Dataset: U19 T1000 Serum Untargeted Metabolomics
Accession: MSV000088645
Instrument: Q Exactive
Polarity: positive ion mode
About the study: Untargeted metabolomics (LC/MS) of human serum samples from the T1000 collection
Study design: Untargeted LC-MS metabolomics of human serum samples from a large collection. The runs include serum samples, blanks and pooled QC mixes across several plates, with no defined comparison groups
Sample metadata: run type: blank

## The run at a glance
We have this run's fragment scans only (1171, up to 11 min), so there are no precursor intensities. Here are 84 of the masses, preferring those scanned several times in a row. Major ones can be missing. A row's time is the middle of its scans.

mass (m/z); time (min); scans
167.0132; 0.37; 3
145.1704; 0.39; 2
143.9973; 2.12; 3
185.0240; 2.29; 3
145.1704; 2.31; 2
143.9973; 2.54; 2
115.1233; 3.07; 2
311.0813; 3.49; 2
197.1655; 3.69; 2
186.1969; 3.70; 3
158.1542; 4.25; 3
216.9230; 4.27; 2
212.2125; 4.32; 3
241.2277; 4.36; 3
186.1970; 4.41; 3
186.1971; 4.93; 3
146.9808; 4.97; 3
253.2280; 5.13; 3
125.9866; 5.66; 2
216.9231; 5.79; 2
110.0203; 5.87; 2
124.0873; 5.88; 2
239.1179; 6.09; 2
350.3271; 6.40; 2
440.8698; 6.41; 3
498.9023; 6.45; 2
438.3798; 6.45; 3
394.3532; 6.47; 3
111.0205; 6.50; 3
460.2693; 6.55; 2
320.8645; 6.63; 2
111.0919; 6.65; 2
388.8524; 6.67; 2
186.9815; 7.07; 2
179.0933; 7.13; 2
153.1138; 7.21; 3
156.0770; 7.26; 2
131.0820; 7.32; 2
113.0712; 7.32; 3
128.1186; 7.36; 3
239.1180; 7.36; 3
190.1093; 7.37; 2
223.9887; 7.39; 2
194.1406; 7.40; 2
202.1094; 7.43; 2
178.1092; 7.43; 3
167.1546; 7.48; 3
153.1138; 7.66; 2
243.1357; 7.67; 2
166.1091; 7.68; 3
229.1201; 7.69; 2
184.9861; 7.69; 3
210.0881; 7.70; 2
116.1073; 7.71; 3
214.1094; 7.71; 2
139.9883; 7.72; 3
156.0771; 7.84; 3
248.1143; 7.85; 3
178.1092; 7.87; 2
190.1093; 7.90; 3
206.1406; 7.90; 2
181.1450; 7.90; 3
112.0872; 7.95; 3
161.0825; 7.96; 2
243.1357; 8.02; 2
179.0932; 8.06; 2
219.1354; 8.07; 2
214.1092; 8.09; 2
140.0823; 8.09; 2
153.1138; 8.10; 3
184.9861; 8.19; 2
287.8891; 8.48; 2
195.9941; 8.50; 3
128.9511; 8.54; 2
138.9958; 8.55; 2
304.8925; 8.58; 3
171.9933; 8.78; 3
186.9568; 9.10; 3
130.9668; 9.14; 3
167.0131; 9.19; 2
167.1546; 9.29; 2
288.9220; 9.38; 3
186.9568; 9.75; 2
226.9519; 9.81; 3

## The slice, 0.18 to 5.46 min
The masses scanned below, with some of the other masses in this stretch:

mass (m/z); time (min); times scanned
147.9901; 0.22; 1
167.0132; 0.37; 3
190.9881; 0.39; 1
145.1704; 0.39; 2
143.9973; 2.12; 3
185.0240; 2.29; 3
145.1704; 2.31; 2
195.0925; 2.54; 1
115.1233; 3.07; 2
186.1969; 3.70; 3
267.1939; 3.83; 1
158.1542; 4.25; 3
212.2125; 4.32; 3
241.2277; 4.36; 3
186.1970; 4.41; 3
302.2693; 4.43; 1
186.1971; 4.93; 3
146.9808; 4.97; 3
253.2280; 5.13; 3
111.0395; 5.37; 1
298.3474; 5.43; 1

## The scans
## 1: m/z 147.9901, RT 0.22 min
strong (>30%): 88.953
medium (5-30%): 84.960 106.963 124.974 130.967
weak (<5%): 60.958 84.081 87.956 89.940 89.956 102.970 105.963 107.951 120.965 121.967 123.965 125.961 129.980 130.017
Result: Reads as inorganic or metal-containing ion. Confidence 0.80.

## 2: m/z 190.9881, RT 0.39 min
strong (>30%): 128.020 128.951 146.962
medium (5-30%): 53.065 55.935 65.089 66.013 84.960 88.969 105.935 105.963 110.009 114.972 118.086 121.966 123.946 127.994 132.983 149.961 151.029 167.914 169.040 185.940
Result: Reads as inorganic or metal-containing ion. Confidence 0.80.

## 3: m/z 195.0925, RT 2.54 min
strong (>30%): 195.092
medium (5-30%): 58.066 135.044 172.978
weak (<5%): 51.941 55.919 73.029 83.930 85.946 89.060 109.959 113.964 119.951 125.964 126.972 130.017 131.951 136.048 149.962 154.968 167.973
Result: Small ions: 58.066 C3H8N+.

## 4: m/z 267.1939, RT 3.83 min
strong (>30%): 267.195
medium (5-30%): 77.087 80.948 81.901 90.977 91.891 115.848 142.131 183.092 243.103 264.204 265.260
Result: Best ion formula, uncertain: C14H28NaO3+. This ion alone may not settle the call.

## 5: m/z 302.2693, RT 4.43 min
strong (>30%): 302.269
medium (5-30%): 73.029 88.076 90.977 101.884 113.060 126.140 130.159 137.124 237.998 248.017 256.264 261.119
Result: Best ion formula, uncertain: C17H36NO3+. Confidence 0.71.
Annotated peaks:
  73.029: C3H5O2+
  88.076: C4H10NO+
  113.060: C6H9O2+
  130.159: C8H20N+
  256.264: C16H34NO+ (loss of CH2O2)
  302.269: C17H36NO3+ (precursor)

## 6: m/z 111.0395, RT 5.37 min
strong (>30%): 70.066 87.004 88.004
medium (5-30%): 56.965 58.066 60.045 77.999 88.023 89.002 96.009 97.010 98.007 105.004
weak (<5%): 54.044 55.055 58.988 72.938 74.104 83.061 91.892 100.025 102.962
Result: Small ions: 60.045 C2H6NO+.

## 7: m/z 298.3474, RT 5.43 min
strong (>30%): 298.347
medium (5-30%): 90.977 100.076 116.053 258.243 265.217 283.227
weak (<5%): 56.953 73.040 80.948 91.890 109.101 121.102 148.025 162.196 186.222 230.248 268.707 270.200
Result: Best ion formula, uncertain: C20H44N+. This scan alone may not settle the call.

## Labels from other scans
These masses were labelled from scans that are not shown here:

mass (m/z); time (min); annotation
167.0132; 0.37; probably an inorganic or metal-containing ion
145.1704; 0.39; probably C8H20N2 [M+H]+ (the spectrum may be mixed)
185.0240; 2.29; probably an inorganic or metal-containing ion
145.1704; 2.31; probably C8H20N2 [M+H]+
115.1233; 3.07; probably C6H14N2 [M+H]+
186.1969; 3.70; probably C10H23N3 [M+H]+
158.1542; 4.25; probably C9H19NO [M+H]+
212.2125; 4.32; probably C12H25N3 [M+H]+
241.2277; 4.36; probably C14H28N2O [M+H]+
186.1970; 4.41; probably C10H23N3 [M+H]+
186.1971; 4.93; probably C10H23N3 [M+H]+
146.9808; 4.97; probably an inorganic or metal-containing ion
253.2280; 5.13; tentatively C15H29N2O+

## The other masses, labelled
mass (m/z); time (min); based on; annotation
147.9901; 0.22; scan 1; probably an inorganic or metal-containing ion
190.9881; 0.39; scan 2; probably an inorganic or metal-containing ion
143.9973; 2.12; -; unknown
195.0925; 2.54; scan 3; unknown
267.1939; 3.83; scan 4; tentatively C14H28NaO3+
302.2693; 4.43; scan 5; tentatively C17H36NO3+
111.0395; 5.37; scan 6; unknown
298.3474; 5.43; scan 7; tentatively C20H44N+